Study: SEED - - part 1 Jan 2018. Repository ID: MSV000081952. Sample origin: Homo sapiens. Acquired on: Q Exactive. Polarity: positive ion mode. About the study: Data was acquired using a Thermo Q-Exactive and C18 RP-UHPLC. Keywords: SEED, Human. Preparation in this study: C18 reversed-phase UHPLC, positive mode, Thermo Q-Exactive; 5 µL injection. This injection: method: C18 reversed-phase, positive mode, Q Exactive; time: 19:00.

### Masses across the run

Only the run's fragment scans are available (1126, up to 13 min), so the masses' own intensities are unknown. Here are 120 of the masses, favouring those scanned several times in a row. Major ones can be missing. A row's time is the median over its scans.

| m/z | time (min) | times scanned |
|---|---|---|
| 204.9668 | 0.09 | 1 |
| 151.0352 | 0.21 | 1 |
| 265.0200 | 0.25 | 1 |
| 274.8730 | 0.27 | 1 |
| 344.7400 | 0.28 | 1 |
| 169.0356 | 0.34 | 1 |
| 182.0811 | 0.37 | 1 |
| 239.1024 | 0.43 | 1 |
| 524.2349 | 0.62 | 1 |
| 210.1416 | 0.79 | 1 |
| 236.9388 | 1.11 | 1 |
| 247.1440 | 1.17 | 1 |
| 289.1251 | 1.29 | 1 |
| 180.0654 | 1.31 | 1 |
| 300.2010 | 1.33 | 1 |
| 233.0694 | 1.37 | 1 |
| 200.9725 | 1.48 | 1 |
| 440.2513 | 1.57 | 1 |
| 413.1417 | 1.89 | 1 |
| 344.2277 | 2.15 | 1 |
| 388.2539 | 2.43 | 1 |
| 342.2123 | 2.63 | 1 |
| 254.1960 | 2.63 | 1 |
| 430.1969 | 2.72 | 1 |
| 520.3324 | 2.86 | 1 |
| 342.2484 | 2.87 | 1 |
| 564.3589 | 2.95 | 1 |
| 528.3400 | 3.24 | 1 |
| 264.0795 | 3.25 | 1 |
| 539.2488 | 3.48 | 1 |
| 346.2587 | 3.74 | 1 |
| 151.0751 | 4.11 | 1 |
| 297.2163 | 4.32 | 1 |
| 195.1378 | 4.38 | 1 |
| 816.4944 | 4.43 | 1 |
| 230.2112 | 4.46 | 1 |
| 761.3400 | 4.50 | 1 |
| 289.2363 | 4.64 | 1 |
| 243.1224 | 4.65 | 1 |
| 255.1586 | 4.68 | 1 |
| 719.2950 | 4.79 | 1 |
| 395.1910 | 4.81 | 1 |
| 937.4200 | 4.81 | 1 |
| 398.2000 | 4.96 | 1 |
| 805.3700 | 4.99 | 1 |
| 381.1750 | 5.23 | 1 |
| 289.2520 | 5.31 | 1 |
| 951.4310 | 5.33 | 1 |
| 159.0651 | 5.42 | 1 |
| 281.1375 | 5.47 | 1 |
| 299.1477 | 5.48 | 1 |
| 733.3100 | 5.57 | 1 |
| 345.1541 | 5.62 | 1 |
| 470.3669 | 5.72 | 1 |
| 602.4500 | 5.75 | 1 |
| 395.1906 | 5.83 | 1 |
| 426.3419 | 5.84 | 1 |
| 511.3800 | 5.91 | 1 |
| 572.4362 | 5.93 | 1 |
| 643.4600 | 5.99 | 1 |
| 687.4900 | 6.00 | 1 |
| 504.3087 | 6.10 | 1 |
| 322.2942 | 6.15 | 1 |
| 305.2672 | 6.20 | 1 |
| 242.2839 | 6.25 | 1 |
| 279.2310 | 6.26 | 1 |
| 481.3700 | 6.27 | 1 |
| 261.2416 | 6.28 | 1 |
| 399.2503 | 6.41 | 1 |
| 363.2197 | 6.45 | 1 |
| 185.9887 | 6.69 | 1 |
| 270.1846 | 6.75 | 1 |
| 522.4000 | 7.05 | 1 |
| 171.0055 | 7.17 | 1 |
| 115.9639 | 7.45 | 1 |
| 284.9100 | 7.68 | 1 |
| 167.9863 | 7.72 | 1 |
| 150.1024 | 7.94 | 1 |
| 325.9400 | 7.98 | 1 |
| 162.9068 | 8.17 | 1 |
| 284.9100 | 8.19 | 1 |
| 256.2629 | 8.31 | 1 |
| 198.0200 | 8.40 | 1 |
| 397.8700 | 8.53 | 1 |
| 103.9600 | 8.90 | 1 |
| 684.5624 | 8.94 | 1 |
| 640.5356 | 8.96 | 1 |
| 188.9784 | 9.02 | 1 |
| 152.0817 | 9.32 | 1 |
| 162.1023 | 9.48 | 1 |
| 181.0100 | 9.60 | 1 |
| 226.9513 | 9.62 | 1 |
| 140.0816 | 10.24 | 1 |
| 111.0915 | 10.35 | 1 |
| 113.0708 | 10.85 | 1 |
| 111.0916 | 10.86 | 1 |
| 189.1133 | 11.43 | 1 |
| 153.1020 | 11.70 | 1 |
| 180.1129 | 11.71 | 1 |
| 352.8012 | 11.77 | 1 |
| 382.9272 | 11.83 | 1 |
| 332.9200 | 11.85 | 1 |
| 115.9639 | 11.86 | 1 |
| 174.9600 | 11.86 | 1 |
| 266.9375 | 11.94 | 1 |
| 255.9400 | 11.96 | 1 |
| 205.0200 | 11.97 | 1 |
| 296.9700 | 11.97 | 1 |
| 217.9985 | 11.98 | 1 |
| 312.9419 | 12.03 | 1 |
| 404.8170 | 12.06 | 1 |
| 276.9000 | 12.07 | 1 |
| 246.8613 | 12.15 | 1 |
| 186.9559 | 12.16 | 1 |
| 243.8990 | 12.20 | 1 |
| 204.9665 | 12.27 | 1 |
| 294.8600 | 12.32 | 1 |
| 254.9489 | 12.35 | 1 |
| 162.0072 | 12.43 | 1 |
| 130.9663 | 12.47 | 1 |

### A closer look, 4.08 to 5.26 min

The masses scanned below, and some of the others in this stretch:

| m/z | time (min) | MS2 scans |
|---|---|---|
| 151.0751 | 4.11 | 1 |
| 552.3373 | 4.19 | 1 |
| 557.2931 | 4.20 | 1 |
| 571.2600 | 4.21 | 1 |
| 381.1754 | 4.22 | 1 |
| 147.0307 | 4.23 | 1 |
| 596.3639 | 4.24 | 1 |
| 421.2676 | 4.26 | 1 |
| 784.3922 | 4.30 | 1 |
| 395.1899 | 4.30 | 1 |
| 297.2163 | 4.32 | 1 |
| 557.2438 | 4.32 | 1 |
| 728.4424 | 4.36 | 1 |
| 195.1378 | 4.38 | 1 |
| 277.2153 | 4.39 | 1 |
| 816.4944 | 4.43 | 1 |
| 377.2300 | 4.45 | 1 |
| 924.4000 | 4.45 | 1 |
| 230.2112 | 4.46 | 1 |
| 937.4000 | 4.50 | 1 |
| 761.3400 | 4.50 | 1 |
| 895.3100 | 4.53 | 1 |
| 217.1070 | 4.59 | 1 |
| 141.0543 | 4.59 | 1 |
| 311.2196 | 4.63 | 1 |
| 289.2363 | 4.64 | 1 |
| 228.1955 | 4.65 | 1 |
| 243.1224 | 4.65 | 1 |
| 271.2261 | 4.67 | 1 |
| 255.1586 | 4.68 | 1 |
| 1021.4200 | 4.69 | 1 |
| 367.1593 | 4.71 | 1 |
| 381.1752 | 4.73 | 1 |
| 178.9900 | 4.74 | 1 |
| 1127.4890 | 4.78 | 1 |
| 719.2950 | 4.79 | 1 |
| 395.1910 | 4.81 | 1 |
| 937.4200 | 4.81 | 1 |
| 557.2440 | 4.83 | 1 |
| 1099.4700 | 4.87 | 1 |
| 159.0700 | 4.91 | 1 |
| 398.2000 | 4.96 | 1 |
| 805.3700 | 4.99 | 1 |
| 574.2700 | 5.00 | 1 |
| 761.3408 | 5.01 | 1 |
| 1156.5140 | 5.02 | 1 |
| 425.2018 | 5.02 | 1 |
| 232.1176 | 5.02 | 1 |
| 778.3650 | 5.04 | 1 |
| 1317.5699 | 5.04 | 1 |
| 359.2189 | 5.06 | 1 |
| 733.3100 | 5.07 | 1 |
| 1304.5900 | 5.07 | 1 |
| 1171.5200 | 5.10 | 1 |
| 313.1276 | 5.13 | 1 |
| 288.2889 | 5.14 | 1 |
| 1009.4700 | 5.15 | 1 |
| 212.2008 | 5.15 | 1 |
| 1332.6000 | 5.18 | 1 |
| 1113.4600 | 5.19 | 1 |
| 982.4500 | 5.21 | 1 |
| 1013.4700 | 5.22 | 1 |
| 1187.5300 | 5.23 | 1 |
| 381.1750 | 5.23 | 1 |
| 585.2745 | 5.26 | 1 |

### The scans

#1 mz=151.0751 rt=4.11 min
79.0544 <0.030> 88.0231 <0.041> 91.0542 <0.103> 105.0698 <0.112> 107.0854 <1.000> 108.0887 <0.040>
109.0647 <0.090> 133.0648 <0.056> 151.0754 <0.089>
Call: Likely formula C9H10O2 ([M+H]+, ion C9H11O2+). Confidence 0.99. Likely class: Benzene and substituted derivatives.
Fragment ions: 91.0542 C7H7+ (C2H4O2 lost); 105.0698 C8H9+ (CH2O2 lost); 107.0854 C8H11+ (CO2 lost); 109.0647 C7H9O+ (C2H2O lost); 133.0648 C9H9O+ (H2O lost); 151.0754 C9H11O2+ (precursor)
Ranked candidates for C9H10O2 [M+H]+: 3,4-Dimethylbenzoic acid, Cc1ccc(C(=O)O)cc1C (23%); Hydrocinnamic acid, O=C(O)CCc1ccccc1 (9%); 3,5-dimethylbenzoic acid, Cc1cc(C)cc(C(=O)O)c1 (8%); 2,3-dimethylbenzoic acid, Cc1cccc(C(=O)O)c1C (7%); 2,4-dimethylbenzoic acid, Cc1ccc(C(=O)O)c(C)c1 (5%); something else (48%)

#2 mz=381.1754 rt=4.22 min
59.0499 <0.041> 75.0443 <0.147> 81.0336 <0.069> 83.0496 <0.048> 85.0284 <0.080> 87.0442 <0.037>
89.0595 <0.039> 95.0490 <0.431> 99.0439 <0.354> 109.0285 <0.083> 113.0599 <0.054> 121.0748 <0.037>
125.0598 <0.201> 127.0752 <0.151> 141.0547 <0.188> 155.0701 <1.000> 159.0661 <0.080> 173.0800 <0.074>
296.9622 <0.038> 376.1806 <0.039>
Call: Ion formula C16H29O10+; adduct and structure open. Confidence 0.98.
Fragment ions: 59.0499 C3H7O+; 75.0443 C3H7O2+; 81.0336 C5H5O+; 83.0496 C5H7O+; 85.0284 C4H5O2+; 95.0490 C6H7O+; 99.0439 C5H7O2+; 109.0285 C6H5O2+; 113.0599 C6H9O2+; 125.0598 C7H9O2+; 127.0752 C7H11O2+; 141.0547 C7H9O3+; 155.0701 C8H11O3+; 159.0661 C7H11O4+; 173.0800 C8H13O4+

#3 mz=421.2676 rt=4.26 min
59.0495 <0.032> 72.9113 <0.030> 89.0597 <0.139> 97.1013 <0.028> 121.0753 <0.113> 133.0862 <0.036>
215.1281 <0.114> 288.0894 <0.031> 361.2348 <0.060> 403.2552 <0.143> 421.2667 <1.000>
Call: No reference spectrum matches. Formula candidates: C21H38N2NaO5+, score 0.22. Low-mass fragments fit 133.0862 C6H13O3+, 121.0753 C7H9N2+, 97.1013 C7H13+, 89.0597 C4H9O2+, 59.0495 C3H7O+. Commonly read as 133.0862 (polyethylene glycol unit), 89.0597 (polyethylene glycol unit), though other structures fit.

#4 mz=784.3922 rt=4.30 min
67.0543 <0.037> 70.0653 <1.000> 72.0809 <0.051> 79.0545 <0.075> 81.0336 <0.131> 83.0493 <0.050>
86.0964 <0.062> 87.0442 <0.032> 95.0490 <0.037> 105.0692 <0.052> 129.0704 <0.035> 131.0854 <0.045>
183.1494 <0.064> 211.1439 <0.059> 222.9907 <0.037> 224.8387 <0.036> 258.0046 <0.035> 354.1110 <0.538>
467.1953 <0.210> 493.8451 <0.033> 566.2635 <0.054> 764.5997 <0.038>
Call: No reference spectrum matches. Formula: undetermined. Low-mass fragments fit 105.0692 C8H9+, 86.0964 C5H12N+, 83.0493 C5H7O+, 81.0336 C5H5O+, 79.0545 C6H7+, 72.0809 C4H10N+, 70.0653 C4H8N+. Commonly read as 70.0653 (proline immonium), though other structures fit.

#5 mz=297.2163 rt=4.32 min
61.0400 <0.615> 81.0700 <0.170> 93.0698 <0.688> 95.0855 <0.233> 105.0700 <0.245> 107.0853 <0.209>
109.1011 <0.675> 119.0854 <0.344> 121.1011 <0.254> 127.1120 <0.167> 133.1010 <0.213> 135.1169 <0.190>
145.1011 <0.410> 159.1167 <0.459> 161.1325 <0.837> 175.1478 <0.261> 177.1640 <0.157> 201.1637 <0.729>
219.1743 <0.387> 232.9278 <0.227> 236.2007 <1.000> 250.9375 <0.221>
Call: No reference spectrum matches. Formula candidates: C16H29N2O3+, score 0.86. Top candidate: [M+H]+ of C16H28N2O3. Assuming C16H29N2O3+: peaks explained: 236.2007 C15H26NO+, 219.1743 C15H23O+, 201.1637 C15H21+, 177.1640 C13H21+, 175.1478 C13H19+, 161.1325 C12H17+, 159.1167 C12H15+, 145.1011 C11H13+, 135.1169 C10H15+, 133.1010 C10H13+, 127.1120 C8H15O+, 121.1011 C9H13+, 119.0854 C9H11+, 109.1011 C8H13+, 107.0853 C8H11+, 105.0700 C8H9+, 95.0855 C7H11+, 93.0698 C7H9+, 81.0700 C6H9+.

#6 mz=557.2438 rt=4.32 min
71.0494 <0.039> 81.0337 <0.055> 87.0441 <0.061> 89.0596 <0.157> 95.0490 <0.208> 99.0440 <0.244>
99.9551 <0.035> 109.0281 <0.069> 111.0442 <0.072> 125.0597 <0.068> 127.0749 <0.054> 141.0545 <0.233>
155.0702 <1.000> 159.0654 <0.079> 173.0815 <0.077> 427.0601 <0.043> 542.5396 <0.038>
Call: Ion formula C23H41O15+; adduct and structure open. Confidence 0.97.
Fragment ions: 81.0337 C5H5O+; 87.0441 C4H7O2+; 89.0596 C4H9O2+; 95.0490 C6H7O+; 99.0440 C5H7O2+; 109.0281 C6H5O2+; 111.0442 C6H7O2+; 125.0597 C7H9O2+; 127.0749 C7H11O2+; 141.0545 C7H9O3+; 155.0702 C8H11O3+; 159.0654 C7H11O4+; 173.0815 C8H13O4+

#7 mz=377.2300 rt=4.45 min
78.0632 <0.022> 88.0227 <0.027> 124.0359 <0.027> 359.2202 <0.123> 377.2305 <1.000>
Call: Best ion formula, uncertain: C20H34NaO5+. Confidence 0.83.
Fragment ions: 359.2202 C20H32NaO4+ (H2O lost); 377.2305 C20H34NaO5+ (precursor)

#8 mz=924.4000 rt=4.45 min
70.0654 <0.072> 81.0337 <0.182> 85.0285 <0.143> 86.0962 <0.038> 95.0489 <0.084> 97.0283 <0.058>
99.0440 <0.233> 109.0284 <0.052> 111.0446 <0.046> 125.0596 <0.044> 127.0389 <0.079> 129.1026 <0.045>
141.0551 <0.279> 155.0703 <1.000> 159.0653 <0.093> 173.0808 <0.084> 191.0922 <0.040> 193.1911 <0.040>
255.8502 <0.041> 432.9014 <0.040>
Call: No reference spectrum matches. Formula: undetermined. Low-mass fragments fit 155.0703 C8H11O3+, 141.0551 C7H9O3+, 127.0389 C6H7O3+, 109.0284 C6H5O2+, 99.0440 C5H7O2+, 97.0283 C5H5O2+, 85.0285 C4H5O2+, 81.0337 C5H5O+, 70.0654 C4H8N+.

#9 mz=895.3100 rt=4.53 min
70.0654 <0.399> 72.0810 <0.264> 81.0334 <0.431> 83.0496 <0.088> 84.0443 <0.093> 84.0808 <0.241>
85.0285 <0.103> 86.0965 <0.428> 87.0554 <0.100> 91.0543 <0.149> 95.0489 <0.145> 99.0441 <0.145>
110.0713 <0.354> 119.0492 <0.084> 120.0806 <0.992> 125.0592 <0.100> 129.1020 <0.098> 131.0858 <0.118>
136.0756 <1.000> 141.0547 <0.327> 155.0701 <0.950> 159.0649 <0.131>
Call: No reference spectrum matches. Formula: undetermined. Low-mass fragments fit 141.0547 C7H9O3+, 131.0858 C10H11+, 120.0806 C8H10N+, 110.0713 C5H8N3+, 99.0441 C5H7O2+, 91.0543 C7H7+, 87.0554 C3H7N2O+, 86.0965 C5H12N+, 85.0285 C4H5O2+, 84.0808 C5H10N+, 84.0443 C4H6NO+, 83.0496 C5H7O+, 81.0334 C5H5O+, 72.0810 C4H10N+, 70.0654 C4H8N+. Commonly read as 120.0806 (phenylalanine immonium), 110.0713 (histidine immonium), 86.0965 (leucine or isoleucine immonium), though other structures fit.

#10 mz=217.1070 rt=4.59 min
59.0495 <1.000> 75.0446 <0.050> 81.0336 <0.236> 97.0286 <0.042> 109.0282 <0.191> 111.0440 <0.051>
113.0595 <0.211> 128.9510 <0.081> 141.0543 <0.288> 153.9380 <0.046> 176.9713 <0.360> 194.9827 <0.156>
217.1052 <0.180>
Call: Best ion formula, uncertain: C10H17O5+. Confidence 0.64.
Fragment ions: 59.0495 C3H7O+; 75.0446 C3H7O2+; 81.0336 C5H5O+; 97.0286 C5H5O2+; 109.0282 C6H5O2+; 111.0440 C6H7O2+; 113.0595 C6H9O2+; 141.0543 C7H9O3+ (C3H8O2 lost); 217.1052 C10H17O5+ (precursor)
Ranked candidates for C10H16O5 [M+H]+: COC1OC2(CC2O)C2OC(C)(C)OC12 (25%); COC1C(C2CO2)OC2OC(C)(C)OC21 (6%); something else (69%)

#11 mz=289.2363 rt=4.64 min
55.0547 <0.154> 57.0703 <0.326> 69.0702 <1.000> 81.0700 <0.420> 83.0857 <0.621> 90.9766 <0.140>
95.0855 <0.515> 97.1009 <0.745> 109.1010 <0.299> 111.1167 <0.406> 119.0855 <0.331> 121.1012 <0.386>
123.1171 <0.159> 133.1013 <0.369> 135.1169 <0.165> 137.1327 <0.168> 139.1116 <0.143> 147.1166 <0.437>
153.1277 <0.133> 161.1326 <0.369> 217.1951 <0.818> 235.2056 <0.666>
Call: Likely formula C16H32O4 ([M+H]+, ion C16H33O4+). Confidence 0.99. Likely class: Fatty Acyls.
Fragment ions: 55.0547 C4H7+; 57.0703 C4H9+; 69.0702 C5H9+; 81.0700 C6H9+; 83.0857 C6H11+; 95.0855 C7H11+; 97.1009 C7H13+; 109.1010 C8H13+; 111.1167 C8H15+; 119.0855 C9H11+; 121.1012 C9H13+; 123.1171 C9H15+; 133.1013 C10H13+; 135.1169 C10H15+; 137.1327 C10H17+; 139.1116 C9H15O+; 147.1166 C11H15+; 153.1277 C10H17O+; 217.1951 C16H25+; 235.2056 C16H27O+ (3 H2O lost)
Ranked candidates for C16H32O4 [M+H]+: 10,16-dihydroxyhexadecanoic acid, O=C(O)CCCCCCCCC(O)CCCCCCO (13%); 9,16-dihydroxy-palmitic acid, O=C(O)CCCCCCCC(O)CCCCCCCO (5%); 11,16-dihydroxyhexadecanoic acid, O=C(O)CCCCCCCCCC(O)CCCCCO (3%); something else (79%)

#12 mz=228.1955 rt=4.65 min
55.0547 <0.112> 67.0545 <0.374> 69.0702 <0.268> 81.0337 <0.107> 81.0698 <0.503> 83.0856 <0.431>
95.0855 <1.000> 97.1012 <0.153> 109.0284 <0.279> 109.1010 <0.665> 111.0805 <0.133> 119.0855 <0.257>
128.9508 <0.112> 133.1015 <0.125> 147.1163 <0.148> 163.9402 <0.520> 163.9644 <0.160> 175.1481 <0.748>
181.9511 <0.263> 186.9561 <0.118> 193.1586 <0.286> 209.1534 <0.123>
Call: Ion formula C13H26NO2+; adduct and structure open. Confidence 1.00.
Fragment ions: 55.0547 C4H7+; 67.0545 C5H7+; 69.0702 C5H9+; 81.0337 C5H5O+; 81.0698 C6H9+; 83.0856 C6H11+; 95.0855 C7H11+; 97.1012 C7H13+; 109.1010 C8H13+; 111.0805 C7H11O+; 119.0855 C9H11+; 133.1015 C10H13+; 147.1163 C11H15+; 175.1481 C13H19+ (2 H2O + NH3 lost); 193.1586 C13H21O+ (H2O + NH3 lost)

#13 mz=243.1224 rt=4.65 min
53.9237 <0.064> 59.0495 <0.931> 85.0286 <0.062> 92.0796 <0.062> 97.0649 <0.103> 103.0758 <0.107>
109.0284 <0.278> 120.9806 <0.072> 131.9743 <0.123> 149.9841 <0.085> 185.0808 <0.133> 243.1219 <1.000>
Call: Ion formula C12H19O5+; adduct and structure open. Confidence 0.99.
Fragment ions: 59.0495 C3H7O+; 85.0286 C4H5O2+; 97.0649 C6H9O+; 103.0758 C5H11O2+; 109.0284 C6H5O2+; 185.0808 C9H13O4+ (C3H6O lost); 243.1219 C12H19O5+ (precursor)

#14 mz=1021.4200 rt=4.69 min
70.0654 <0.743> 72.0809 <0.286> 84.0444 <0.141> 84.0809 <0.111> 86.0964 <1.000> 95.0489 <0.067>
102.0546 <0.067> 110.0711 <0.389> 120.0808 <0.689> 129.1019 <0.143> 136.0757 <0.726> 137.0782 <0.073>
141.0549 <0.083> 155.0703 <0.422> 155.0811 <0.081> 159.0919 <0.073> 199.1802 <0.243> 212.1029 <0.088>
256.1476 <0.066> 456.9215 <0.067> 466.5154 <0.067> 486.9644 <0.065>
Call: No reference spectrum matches. Formula: undetermined. Low-mass fragments fit 159.0919 C10H11N2+, 155.0703 C8H11O3+, 141.0549 C7H9O3+, 136.0757 C8H10NO+, 120.0808 C8H10N+, 110.0711 C5H8N3+, 102.0546 C4H8NO2+, 86.0964 C5H12N+, 84.0809 C5H10N+, 84.0444 C4H6NO+, 72.0809 C4H10N+, 70.0654 C4H8N+. Commonly read as 136.0757 (tyrosine immonium), 120.0808 (phenylalanine immonium), 110.0711 (histidine immonium), though other structures fit.

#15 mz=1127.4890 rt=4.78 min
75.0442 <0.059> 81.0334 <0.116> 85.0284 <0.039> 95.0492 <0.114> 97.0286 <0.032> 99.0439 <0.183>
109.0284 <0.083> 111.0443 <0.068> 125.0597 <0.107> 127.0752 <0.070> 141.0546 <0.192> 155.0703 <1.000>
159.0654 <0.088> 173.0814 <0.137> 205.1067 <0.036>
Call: Tentatively Demethyl chromomycin A4, COC(C(=O)C(O)C(C)O)C1Cc2cc3cc(OC4CC(OC5CC(O)C(OC)C(C)O5)C(OC(C)=O)C(C)O4)c(C)c(O)c3c(O)c2C(=O)C1OC1CC(OC2CC(OC3CC(C)(O)C(O)C(C)O3)C(O)C(C)O2)C(O)CO1 or a related isomer (C54H78O25, [M+H]+). Confidence 0.51.
Fragment ions: 75.0442 C3H7O2+; 81.0334 C5H5O+; 95.0492 C6H7O+; 99.0439 C5H7O2+; 109.0284 C6H5O2+; 111.0443 C6H7O2+; 125.0597 C7H9O2+; 127.0752 C7H11O2+; 141.0546 C7H9O3+; 155.0703 C8H11O3+; 159.0654 C7H11O4+; 173.0814 C8H13O4+

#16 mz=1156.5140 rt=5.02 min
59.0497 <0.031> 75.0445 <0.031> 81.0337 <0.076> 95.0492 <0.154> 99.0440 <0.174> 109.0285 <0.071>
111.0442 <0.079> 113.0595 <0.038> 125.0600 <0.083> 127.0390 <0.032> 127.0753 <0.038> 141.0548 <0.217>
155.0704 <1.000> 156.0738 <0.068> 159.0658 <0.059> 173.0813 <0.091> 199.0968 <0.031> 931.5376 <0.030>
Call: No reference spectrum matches. Formula: undetermined. Low-mass fragments fit 155.0704 C8H11O3+, 141.0548 C7H9O3+, 125.0600 C7H9O2+, 111.0442 C6H7O2+, 109.0285 C6H5O2+, 99.0440 C5H7O2+, 95.0492 C6H7O+, 81.0337 C5H5O+.

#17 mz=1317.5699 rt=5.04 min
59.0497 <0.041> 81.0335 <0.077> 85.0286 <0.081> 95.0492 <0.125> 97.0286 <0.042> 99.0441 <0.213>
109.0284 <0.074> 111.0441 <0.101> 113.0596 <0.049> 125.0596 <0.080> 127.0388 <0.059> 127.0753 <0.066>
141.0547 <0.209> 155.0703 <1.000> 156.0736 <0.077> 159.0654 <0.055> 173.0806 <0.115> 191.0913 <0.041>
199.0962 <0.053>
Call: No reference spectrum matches. Formula: undetermined. Low-mass fragments fit 155.0703 C8H11O3+, 141.0547 C7H9O3+, 127.0753 C7H11O2+, 125.0596 C7H9O2+, 111.0441 C6H7O2+, 109.0284 C6H5O2+, 99.0441 C5H7O2+, 95.0492 C6H7O+, 85.0286 C4H5O2+, 81.0335 C5H5O+.

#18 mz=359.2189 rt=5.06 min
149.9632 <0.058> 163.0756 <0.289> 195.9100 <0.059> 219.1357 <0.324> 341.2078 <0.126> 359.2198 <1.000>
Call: Best ion formula, uncertain: C20H32NaO4+. Confidence 0.68.
Fragment ions: 163.0756 C10H11O2+; 219.1357 C12H20NaO2+; 341.2078 C20H30NaO3+ (H2O lost); 359.2198 C20H32NaO4+ (precursor)

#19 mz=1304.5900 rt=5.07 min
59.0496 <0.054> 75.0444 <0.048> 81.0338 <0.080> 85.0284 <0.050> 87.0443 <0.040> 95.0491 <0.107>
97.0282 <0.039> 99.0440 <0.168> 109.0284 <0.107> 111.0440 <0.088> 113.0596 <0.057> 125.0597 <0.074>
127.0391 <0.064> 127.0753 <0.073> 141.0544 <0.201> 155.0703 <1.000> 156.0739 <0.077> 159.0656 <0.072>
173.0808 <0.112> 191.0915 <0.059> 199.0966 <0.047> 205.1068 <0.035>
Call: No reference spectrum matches. Formula: undetermined. Low-mass fragments fit 155.0703 C8H11O3+, 127.0753 C7H11O2+, 127.0391 C6H7O3+, 125.0597 C7H9O2+, 111.0440 C6H7O2+, 109.0284 C6H5O2+, 95.0491 C6H7O+, 85.0284 C4H5O2+, 81.0338 C5H5O+, 59.0496 C3H7O+.

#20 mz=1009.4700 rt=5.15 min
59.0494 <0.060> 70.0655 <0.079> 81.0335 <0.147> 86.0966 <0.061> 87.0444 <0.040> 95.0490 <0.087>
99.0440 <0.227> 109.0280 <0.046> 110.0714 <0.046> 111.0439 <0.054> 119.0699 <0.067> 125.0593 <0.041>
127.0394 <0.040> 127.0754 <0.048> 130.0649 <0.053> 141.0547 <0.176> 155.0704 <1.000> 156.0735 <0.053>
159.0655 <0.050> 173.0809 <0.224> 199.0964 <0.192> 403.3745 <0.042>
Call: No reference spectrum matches. Formula: undetermined. Low-mass fragments fit 155.0704 C8H11O3+, 141.0547 C7H9O3+, 130.0649 C9H8N+, 119.0699 C5H11O3+, 99.0440 C5H7O2+, 86.0966 C5H12N+, 81.0335 C5H5O+, 70.0655 C4H8N+, 59.0494 C3H7O+.

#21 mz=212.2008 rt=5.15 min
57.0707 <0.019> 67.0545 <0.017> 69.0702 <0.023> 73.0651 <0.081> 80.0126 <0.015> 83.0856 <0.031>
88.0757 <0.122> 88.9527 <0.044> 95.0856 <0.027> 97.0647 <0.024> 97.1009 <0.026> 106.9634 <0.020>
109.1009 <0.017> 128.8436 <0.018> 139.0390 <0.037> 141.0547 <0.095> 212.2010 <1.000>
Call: Likely formula C13H25NO ([M+H]+, ion C13H26NO+). Confidence 0.80.
Fragment ions: 57.0707 C4H9+; 67.0545 C5H7+; 69.0702 C5H9+; 73.0651 C4H9O+; 83.0856 C6H11+; 88.0757 C4H10NO+; 95.0856 C7H11+; 97.0647 C6H9O+; 97.1009 C7H13+; 109.1009 C8H13+; 212.2010 C13H26NO+ (precursor)

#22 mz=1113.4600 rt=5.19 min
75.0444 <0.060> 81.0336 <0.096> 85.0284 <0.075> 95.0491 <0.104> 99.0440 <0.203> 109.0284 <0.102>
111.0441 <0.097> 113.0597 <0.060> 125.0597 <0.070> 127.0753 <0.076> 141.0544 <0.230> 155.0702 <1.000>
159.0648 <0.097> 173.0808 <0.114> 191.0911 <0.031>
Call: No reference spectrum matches. Formula: undetermined. Low-mass fragments fit 127.0753 C7H11O2+, 125.0597 C7H9O2+, 113.0597 C6H9O2+, 111.0441 C6H7O2+, 109.0284 C6H5O2+, 99.0440 C5H7O2+, 95.0491 C6H7O+, 85.0284 C4H5O2+, 81.0336 C5H5O+, 75.0444 C3H7O2+.

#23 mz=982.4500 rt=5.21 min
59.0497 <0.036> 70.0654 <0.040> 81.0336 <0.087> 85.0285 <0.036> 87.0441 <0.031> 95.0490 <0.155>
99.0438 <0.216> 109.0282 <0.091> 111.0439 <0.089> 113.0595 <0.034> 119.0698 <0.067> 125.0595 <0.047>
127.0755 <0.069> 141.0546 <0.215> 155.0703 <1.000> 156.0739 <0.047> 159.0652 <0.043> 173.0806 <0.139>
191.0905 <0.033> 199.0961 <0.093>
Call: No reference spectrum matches. Formula: undetermined. Low-mass fragments fit 155.0703 C8H11O3+, 141.0546 C7H9O3+, 127.0755 C7H11O2+, 119.0698 C5H11O3+, 81.0336 C5H5O+.

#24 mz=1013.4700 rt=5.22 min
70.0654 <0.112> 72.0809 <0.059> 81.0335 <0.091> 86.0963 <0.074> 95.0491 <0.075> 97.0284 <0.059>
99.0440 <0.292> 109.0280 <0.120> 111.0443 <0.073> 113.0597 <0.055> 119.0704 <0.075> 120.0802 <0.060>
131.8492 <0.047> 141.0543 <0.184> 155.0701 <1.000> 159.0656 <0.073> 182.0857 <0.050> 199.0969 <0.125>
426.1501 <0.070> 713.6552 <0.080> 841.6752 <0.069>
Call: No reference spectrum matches. Formula: undetermined. Low-mass fragments fit 120.0802 C8H10N+, 119.0704 C5H11O3+, 113.0597 C6H9O2+, 111.0443 C6H7O2+, 99.0440 C5H7O2+, 97.0284 C5H5O2+, 95.0491 C6H7O+, 86.0963 C5H12N+, 81.0335 C5H5O+, 72.0809 C4H10N+, 70.0654 C4H8N+.

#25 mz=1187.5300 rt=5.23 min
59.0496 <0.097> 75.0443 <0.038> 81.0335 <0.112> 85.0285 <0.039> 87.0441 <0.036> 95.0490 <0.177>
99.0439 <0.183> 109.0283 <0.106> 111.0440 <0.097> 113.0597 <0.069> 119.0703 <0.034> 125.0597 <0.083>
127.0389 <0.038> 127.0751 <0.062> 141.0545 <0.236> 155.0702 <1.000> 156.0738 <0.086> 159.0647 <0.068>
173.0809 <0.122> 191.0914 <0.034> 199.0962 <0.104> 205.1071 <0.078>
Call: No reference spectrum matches. Formula: undetermined. Low-mass fragments fit 125.0597 C7H9O2+, 113.0597 C6H9O2+, 111.0440 C6H7O2+, 81.0335 C5H5O+, 59.0496 C3H7O+.

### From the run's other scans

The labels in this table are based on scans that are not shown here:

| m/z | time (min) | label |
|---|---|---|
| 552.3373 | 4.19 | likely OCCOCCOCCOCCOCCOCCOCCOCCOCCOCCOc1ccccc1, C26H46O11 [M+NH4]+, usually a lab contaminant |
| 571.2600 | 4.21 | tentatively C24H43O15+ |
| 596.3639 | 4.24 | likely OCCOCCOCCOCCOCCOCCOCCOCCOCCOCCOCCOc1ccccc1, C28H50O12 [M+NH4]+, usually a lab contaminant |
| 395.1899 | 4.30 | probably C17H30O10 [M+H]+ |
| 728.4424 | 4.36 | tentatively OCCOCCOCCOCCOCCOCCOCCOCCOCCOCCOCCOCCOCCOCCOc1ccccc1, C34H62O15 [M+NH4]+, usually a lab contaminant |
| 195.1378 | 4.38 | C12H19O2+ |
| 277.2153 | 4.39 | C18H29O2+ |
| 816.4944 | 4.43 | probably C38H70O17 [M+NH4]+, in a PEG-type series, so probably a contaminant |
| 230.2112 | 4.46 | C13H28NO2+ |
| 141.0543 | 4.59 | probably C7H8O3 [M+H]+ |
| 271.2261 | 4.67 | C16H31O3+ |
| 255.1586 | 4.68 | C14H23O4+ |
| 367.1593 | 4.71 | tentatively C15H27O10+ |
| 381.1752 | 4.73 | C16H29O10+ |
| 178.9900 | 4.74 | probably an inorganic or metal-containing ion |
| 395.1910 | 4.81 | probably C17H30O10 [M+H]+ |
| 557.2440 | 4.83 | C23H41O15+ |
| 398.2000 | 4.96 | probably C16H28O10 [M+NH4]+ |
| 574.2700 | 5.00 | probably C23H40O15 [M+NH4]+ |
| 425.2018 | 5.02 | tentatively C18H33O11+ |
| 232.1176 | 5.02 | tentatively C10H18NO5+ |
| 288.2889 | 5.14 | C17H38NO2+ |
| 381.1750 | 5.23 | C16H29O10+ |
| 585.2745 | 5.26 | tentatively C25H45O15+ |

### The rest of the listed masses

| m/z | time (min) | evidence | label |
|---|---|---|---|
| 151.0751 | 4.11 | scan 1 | probably C9H10O2 [M+H]+ |
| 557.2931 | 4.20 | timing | probably [M+Na]+ of the molecule that gives 552.3373 (likely OCCOCCOCCOCCOCCOCCOCCOCCOCCOCCOc1ccccc1), usually a lab contaminant |
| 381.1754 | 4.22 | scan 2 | C16H29O10+ |
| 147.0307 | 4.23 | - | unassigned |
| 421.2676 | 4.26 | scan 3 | unassigned |
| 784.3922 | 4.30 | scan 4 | unassigned |
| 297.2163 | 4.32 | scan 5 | unassigned |
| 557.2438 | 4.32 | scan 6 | C23H41O15+ |
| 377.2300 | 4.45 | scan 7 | tentatively C20H34NaO5+ |
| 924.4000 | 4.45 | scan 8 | unassigned |
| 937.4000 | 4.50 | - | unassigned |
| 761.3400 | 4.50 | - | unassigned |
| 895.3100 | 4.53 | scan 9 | unassigned |
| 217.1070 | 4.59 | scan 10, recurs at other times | tentatively C10H17O5+ (perhaps background, or a peak's tail) |
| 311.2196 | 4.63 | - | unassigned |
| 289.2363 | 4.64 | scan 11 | probably C16H32O4 [M+H]+ |
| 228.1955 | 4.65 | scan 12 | C13H26NO2+ |
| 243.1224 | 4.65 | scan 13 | C12H19O5+ |
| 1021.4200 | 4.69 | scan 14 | unassigned |
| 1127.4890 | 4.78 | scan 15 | tentatively Demethyl chromomycin A4 or an isomer, C54H78O25 [M+H]+ |
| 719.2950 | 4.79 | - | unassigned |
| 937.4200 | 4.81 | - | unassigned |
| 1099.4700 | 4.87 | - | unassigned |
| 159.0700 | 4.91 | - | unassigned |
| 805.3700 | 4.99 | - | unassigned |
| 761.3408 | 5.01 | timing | probably [2M+H]+ of the molecule that gives 398.2000 (C16H28O10) |
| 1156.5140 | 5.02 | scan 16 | unassigned |
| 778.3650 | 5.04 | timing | probably [2M+NH4]+ of the molecule that gives 398.2000 (C16H28O10) |
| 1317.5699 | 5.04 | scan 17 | unassigned |
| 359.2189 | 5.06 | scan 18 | tentatively C20H32NaO4+ |
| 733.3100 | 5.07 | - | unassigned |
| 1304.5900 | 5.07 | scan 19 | unassigned |
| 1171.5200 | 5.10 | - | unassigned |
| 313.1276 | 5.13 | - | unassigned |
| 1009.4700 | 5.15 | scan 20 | unassigned |
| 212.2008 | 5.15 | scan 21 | probably C13H25NO [M+H]+ |
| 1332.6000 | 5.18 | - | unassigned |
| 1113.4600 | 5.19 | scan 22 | unassigned |
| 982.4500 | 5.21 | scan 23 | unassigned |
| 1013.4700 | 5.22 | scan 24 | unassigned |
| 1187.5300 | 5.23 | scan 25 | unassigned |

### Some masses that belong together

- At 4.19 min, 2 masses probably come from one molecule, likely OCCOCCOCCOCCOCCOCCOCCOCCOCCOCCOc1ccccc1 (C26H46O11), usually a lab contaminant: 552.3373 [M+NH4]+ and 557.2931 [M+Na]+.
- At 4.96 min, 3 masses probably come from one molecule, C16H28O10: 398.2000 [M+NH4]+, 761.3408 [2M+H]+ and 778.3650 [2M+NH4]+.